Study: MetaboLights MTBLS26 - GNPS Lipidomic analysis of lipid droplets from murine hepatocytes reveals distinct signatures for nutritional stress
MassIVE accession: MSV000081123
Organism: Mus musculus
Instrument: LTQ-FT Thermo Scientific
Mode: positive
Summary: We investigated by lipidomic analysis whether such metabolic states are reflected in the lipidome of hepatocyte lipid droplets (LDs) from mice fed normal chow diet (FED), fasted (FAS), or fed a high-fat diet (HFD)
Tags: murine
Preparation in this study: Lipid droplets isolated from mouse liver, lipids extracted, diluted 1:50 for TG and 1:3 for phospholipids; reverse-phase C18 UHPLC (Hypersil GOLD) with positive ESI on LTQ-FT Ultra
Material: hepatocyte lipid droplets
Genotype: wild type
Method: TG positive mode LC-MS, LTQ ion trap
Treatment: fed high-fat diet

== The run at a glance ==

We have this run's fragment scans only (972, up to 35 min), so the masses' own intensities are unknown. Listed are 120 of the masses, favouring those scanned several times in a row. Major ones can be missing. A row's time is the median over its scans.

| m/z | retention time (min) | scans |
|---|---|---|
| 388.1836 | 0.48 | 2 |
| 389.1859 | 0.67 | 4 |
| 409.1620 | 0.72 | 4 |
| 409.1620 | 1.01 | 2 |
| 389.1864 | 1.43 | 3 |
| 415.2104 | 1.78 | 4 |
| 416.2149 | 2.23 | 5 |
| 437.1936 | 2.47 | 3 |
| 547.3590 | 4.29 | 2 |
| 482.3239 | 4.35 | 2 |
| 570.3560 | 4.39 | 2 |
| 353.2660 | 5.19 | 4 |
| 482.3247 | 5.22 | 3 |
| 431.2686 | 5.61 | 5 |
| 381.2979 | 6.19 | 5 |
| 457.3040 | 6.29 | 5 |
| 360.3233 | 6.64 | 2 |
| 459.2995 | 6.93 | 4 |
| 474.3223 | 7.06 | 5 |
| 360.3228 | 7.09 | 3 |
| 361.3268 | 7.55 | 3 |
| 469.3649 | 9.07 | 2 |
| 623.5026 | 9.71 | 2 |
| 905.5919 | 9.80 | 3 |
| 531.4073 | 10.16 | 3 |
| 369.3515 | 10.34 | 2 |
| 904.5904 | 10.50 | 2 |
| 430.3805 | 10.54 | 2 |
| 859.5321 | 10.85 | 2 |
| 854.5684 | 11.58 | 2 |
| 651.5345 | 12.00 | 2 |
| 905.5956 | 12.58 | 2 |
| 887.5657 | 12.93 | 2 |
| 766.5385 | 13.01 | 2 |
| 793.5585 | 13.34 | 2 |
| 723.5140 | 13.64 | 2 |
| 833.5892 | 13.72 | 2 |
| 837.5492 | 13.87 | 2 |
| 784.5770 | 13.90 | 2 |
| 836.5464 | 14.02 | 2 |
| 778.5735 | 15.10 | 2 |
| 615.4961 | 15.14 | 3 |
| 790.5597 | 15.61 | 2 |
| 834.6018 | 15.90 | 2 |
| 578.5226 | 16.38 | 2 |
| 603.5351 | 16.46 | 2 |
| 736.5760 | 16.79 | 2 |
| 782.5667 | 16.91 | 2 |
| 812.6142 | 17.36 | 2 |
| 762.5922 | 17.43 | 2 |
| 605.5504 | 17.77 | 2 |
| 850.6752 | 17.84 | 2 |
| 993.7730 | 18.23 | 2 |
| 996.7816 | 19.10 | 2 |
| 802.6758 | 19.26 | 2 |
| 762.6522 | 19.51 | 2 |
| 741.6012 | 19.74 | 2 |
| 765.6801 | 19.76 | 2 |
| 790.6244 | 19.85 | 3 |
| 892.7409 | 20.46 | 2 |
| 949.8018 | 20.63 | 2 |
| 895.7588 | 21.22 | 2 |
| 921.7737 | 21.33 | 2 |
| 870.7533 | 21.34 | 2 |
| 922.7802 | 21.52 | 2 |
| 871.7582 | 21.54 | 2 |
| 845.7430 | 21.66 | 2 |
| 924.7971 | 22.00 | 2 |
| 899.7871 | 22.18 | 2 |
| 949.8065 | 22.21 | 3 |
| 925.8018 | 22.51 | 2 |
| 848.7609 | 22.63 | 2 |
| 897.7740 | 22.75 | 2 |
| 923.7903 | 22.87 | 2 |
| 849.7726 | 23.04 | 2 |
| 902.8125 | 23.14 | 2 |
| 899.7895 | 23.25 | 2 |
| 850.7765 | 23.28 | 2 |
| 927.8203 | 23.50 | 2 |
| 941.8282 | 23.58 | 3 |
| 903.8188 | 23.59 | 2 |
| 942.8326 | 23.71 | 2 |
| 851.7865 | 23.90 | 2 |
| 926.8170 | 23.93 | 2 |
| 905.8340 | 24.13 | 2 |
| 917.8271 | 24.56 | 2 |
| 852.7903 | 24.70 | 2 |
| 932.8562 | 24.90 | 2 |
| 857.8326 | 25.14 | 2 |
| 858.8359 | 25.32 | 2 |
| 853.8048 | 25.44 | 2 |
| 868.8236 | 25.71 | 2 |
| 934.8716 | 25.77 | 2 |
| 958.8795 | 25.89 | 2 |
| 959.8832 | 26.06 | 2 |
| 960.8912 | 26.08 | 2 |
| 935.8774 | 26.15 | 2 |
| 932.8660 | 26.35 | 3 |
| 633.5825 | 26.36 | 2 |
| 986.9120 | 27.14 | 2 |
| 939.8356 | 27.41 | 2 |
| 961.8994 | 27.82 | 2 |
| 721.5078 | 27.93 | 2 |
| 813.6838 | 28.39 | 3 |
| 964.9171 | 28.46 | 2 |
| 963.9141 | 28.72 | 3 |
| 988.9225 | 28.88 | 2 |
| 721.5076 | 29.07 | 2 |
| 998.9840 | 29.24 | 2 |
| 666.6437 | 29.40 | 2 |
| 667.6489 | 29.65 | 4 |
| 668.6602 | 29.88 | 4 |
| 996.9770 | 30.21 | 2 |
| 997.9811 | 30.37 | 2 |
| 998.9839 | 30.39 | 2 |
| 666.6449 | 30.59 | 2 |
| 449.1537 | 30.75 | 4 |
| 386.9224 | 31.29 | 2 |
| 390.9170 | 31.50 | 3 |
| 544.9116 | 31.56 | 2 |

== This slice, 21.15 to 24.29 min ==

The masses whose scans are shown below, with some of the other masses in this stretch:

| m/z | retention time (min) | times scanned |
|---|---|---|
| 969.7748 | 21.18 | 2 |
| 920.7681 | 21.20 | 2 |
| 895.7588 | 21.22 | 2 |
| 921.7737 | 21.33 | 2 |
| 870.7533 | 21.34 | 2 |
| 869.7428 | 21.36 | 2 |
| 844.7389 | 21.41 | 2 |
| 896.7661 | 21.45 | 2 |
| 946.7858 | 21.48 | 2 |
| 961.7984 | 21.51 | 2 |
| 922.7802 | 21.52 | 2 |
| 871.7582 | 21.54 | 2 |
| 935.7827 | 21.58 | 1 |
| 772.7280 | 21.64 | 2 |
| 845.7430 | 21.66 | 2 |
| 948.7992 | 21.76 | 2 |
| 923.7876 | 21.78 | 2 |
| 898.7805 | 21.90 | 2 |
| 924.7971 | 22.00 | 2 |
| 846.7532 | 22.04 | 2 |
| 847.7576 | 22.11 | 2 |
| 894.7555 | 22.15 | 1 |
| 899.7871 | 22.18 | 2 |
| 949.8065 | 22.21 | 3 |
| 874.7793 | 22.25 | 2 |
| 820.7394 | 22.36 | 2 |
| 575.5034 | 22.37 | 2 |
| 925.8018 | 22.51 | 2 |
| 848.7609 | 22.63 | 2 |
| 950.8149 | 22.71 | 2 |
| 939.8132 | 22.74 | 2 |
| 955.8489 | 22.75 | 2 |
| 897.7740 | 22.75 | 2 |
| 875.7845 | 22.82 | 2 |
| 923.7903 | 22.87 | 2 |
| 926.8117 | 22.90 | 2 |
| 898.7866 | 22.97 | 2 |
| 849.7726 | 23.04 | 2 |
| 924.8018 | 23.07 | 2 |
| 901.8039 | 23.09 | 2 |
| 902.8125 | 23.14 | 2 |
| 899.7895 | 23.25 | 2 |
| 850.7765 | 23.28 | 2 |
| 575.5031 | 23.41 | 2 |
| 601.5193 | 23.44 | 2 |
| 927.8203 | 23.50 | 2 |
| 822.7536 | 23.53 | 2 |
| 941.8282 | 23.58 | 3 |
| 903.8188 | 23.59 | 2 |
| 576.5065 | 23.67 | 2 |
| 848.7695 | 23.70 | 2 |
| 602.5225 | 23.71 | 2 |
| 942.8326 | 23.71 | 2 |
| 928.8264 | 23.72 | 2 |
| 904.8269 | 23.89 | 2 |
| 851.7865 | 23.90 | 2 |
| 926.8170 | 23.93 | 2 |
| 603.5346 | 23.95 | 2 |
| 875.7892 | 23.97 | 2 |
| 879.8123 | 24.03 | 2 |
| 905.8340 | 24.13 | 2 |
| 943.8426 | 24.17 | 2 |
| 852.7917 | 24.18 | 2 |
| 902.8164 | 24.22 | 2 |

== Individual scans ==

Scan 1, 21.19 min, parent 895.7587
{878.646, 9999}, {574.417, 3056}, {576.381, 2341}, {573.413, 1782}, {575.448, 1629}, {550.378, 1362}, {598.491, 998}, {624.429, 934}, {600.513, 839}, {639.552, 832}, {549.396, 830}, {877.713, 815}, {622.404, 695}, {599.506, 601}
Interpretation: Tentative composition C57H100NO6+. What was isolated is the M+1 isotope of that ion.

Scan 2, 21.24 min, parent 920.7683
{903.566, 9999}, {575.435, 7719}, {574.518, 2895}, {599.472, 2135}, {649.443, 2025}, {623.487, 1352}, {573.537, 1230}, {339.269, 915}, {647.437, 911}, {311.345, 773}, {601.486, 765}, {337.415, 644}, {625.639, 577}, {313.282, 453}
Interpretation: Tentative composition C59H102NO6+.
Peak assignments: 339.269 C24H35O+ | 573.537 C42H69+ | 574.518 C37H68NO3+ | 575.435 C35H59O6+ | 599.472 C38H63O5+ | 601.486 C38H65O5+

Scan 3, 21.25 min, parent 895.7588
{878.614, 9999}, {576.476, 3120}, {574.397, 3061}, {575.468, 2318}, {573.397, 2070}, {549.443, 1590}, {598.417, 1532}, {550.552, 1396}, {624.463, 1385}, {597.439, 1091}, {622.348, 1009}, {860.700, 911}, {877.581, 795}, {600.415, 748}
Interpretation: Tentative composition C57H100NO6+. What was isolated is the M+1 isotope of that ion.

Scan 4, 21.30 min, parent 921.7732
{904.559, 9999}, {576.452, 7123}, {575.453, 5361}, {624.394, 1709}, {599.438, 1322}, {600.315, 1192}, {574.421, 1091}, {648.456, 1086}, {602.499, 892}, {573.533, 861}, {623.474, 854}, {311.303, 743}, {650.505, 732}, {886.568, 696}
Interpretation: Tentative composition C59H102NO6+. What was isolated is the M+1 isotope of that ion.

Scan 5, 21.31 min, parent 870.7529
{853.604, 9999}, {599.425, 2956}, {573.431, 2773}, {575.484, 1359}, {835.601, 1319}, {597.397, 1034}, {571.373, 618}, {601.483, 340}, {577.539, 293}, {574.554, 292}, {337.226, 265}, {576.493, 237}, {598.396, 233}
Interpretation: Tentative composition C55H100NO6+. A better scan would help confirm this. Much of the strong signal is not assigned to this ion.

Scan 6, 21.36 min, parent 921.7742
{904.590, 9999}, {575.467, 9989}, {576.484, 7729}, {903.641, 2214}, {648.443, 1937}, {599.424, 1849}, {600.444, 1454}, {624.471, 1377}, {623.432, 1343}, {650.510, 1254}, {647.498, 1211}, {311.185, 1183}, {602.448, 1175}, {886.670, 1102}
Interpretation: Tentative composition C59H102NO6+. What was isolated is the M+1 isotope of that ion.

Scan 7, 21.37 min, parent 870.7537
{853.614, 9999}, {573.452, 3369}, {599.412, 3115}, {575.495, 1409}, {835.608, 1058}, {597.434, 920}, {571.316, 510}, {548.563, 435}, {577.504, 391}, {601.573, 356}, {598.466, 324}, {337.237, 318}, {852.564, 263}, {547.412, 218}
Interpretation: Tentative composition C55H100NO6+. Much of the strong signal is not assigned to this ion.

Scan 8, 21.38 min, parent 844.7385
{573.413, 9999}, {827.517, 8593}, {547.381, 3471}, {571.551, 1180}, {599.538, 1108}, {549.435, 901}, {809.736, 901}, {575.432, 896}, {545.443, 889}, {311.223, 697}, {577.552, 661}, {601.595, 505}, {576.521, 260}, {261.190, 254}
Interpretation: Tentative composition C53H98NO6+. A better scan would help confirm this. Much of the strong signal is not assigned to this ion.

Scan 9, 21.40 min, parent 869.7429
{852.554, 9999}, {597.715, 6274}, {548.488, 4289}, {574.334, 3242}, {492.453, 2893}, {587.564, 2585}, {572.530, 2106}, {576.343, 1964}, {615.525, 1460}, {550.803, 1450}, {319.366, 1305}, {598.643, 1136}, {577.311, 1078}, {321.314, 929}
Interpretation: Tentative composition C55H98NO6+. What was isolated is the M+1 isotope of that ion.

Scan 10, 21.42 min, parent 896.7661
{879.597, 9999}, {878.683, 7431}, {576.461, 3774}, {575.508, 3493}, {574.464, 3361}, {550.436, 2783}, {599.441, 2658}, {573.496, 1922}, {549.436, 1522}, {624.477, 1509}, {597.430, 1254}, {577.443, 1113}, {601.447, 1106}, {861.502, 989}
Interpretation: Tentative composition C57H102NO6+. Much of the strong signal is not assigned to this ion.

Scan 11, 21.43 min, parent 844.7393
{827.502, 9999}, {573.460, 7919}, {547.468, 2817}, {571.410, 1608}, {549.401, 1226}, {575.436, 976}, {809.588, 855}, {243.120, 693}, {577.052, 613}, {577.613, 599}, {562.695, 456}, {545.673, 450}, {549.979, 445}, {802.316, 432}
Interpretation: Tentative composition C53H98NO6+. Much of the strong signal is not assigned to this ion.

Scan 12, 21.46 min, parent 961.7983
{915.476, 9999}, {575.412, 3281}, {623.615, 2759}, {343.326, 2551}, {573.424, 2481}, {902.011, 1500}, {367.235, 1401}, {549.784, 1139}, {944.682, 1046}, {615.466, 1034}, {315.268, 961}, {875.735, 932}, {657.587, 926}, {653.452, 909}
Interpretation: Tentative composition C61H105N2O6+. Another ion of the same compound would help confirm this.

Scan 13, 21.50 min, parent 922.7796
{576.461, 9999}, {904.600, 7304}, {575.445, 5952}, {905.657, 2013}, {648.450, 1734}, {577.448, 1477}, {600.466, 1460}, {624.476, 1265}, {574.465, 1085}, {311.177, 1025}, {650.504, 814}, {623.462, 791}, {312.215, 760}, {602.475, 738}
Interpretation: Tentative composition C59H104NO6+. Much of the strong signal is not assigned to this ion.

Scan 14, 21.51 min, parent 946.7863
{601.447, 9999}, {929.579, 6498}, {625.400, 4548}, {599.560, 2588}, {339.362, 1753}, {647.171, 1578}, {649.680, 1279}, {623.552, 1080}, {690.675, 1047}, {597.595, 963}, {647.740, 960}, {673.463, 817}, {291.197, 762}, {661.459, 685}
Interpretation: Tentative composition C61H104NO6+.
Peak assignments: 291.197 C18H27O3+ | 339.362 C23H47O+ | 597.595 C42H77O+ | 601.447 C37H61O6+ | 623.552 C46H71+ | 647.740 C46H95+ | 649.680 C44H89O2+ | 690.675 C45H88NO3+

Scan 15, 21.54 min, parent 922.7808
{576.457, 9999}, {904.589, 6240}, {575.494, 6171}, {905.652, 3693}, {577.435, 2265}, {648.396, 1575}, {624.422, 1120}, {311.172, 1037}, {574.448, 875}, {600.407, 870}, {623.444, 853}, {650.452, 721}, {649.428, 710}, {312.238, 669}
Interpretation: Tentative composition C59H104NO6+.
Peak assignments: 574.448 C35H60NO5+ | 576.457 C35H62NO5+

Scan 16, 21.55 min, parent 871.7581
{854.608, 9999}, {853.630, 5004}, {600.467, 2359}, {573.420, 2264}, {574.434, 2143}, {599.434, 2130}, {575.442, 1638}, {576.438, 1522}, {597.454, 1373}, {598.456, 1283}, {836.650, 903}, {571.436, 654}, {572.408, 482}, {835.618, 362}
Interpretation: Tentative composition C55H100NO6+. What was isolated is the M+1 isotope of that ion.

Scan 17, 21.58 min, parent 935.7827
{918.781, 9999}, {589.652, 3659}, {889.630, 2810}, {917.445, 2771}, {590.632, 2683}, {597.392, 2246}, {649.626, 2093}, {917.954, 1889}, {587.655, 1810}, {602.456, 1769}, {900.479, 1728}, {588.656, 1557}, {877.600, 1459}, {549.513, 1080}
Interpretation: Tentative composition C59H103N2O6+. Another ion of the same compound would help confirm this.
Peak assignments: 549.513 C38H65N2+ | 597.392 C35H53N2O6+

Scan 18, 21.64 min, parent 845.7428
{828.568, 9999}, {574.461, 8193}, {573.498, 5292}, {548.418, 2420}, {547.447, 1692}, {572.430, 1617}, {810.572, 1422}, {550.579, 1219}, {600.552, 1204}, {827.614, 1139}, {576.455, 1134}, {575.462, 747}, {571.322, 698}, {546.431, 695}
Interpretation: Tentative composition C53H98NO6+. What was isolated is the M+1 isotope of that ion.

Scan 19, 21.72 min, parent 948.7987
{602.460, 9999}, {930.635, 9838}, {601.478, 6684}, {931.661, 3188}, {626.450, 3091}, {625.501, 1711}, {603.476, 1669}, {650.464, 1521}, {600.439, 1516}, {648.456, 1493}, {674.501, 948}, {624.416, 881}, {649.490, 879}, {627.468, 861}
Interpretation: Tentative composition C61H106NO6+. A better scan would help confirm this. Much of the strong signal is not assigned to this ion.

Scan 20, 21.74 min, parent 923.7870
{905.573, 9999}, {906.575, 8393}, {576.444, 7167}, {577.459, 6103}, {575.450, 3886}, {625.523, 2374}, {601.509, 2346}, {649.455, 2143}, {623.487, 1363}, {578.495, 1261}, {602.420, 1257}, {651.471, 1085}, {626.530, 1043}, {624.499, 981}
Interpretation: Tentative composition C59H104NO6+. What was isolated is the M+1 isotope of that ion.

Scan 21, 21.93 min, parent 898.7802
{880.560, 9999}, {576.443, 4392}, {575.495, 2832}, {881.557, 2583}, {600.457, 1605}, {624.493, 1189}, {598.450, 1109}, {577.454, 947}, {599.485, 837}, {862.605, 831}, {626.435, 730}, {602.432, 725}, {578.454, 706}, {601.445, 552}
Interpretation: Tentative composition C57H104NO6+. A better scan would help confirm this. Much of the strong signal is not assigned to this ion.

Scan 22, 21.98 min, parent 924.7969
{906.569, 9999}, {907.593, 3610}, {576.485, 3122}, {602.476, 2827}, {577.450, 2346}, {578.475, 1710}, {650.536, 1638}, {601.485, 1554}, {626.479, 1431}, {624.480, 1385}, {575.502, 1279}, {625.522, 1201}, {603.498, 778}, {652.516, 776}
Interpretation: Tentative composition C59H106NO6+.
Peak assignments: 575.502 C37H67O4+ | 577.450 C35H61O6+ | 578.475 C35H64NO5+ | 601.485 C38H65O5+ | 602.476 C37H64NO5+ | 603.498 C38H67O5+ | 625.522 C41H69O4+ | 626.479 C39H64NO5+ | 650.536 C39H72NO6+

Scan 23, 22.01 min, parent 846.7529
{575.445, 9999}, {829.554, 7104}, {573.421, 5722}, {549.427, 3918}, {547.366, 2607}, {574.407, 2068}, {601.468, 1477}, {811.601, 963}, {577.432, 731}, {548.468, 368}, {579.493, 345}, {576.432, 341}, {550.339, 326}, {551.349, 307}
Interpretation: Tentative composition C53H100NO6+. A better scan would help confirm this. Much of the strong signal is not assigned to this ion.

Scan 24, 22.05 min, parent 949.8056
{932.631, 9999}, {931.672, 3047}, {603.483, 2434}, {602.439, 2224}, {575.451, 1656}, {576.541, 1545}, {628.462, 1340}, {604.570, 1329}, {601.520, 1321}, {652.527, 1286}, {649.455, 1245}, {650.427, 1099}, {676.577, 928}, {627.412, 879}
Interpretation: Tentative composition C61H106NO6+. What was isolated is the M+1 isotope of that ion.

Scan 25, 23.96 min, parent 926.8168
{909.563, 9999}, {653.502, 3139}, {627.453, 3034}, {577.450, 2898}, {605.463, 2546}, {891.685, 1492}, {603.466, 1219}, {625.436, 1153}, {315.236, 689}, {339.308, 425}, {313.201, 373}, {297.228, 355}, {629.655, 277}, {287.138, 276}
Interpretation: Tentative composition C59H108NO6+. Much of the strong signal is not assigned to this ion.

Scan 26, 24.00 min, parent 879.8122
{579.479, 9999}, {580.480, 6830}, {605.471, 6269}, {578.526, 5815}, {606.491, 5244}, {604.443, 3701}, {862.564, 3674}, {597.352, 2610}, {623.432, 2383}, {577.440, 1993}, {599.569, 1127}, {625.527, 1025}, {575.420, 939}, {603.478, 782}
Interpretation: Tentative composition C54H107N2O6+. Another ion of the same compound would help confirm this. Much of the strong signal is not assigned to this ion.

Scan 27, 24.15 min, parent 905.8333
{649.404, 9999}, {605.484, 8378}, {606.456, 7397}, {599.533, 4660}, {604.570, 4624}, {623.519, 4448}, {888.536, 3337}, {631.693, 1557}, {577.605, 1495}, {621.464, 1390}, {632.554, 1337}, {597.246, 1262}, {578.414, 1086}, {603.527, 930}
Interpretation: Tentative composition C56H109N2O6+. Another ion of the same compound would help confirm this. Much of the strong signal is not assigned to this ion.

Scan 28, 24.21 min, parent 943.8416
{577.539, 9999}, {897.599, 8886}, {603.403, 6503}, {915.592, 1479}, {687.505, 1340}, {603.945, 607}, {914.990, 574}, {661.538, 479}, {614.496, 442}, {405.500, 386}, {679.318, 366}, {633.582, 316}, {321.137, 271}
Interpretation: Tentative composition C59H111N2O6+. Another ion of the same compound would help confirm this. Much of the strong signal is not assigned to this ion.

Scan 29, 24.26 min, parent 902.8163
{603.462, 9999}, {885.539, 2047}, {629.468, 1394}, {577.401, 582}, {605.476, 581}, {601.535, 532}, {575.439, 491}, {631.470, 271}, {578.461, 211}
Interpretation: Tentative composition C57H108NO6+. A better scan would help confirm this. Much of the strong signal is not assigned to this ion.

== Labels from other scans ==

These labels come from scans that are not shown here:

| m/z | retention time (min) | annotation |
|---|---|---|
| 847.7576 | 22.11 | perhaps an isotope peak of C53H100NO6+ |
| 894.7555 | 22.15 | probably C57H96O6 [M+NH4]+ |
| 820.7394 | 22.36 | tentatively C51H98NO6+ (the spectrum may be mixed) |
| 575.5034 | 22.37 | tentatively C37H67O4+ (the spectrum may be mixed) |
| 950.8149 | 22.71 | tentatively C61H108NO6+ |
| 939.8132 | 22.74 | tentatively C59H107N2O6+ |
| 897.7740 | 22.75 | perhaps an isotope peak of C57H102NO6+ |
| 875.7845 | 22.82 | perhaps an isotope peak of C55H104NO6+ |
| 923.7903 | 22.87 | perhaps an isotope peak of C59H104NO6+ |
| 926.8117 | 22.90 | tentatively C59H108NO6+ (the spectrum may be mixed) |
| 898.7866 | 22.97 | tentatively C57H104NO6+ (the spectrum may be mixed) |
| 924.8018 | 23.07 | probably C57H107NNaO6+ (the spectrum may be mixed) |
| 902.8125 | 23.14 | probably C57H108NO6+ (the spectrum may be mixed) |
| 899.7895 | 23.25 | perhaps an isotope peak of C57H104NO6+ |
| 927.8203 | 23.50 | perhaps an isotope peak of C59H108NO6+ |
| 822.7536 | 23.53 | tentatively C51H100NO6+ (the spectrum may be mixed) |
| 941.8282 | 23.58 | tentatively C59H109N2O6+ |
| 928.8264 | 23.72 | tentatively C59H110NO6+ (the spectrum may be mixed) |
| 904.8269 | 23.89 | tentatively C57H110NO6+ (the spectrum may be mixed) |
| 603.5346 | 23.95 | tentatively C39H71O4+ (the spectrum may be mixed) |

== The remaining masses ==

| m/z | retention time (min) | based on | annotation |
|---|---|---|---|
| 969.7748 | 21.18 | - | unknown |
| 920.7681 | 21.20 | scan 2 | tentatively C59H102NO6+ |
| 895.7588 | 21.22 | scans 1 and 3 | perhaps an isotope peak of C57H100NO6+ |
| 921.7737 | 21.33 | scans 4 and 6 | perhaps an isotope peak of C59H102NO6+ |
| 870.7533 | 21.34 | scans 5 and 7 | tentatively C55H100NO6+ (the spectrum may be mixed) |
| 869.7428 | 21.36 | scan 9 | perhaps an isotope peak of C55H98NO6+ |
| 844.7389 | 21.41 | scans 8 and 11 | tentatively C53H98NO6+ (the spectrum may be mixed) |
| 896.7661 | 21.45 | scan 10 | tentatively C57H102NO6+ (the spectrum may be mixed) |
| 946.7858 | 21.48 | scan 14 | tentatively C61H104NO6+ |
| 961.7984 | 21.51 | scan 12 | tentatively C61H105N2O6+ |
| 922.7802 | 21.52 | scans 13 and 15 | tentatively C59H104NO6+ (the spectrum may be mixed) |
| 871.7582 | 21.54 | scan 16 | perhaps an isotope peak of C55H100NO6+ |
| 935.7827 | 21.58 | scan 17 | tentatively C59H103N2O6+ |
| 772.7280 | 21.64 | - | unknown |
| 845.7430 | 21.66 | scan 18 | perhaps an isotope peak of C53H98NO6+ |
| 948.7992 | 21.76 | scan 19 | tentatively C61H106NO6+ (the spectrum may be mixed) |
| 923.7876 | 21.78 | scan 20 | perhaps an isotope peak of C59H104NO6+ |
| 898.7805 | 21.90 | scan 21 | tentatively C57H104NO6+ (the spectrum may be mixed) |
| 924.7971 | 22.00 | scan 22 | tentatively C59H106NO6+ |
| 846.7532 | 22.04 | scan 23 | tentatively C53H100NO6+ (the spectrum may be mixed) |
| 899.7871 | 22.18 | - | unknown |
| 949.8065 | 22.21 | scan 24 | perhaps an isotope peak of C61H106NO6+ |
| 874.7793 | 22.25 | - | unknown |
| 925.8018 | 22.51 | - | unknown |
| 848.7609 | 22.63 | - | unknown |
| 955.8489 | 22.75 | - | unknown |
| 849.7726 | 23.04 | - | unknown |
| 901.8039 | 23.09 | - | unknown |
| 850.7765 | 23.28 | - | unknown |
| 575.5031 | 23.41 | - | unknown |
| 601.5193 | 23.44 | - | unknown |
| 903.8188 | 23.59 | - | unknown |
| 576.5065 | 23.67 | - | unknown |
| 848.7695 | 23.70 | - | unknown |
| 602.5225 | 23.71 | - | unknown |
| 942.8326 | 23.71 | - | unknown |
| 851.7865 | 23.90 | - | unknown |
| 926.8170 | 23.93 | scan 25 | tentatively C59H108NO6+ (the spectrum may be mixed) |
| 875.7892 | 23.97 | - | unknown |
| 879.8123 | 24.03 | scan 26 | tentatively C54H107N2O6+ (the spectrum may be mixed) |
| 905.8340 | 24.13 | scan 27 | tentatively C56H109N2O6+ (the spectrum may be mixed) |
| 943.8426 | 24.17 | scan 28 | tentatively C59H111N2O6+ (the spectrum may be mixed) |
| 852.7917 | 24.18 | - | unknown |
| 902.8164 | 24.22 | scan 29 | tentatively C57H108NO6+ (the spectrum may be mixed) |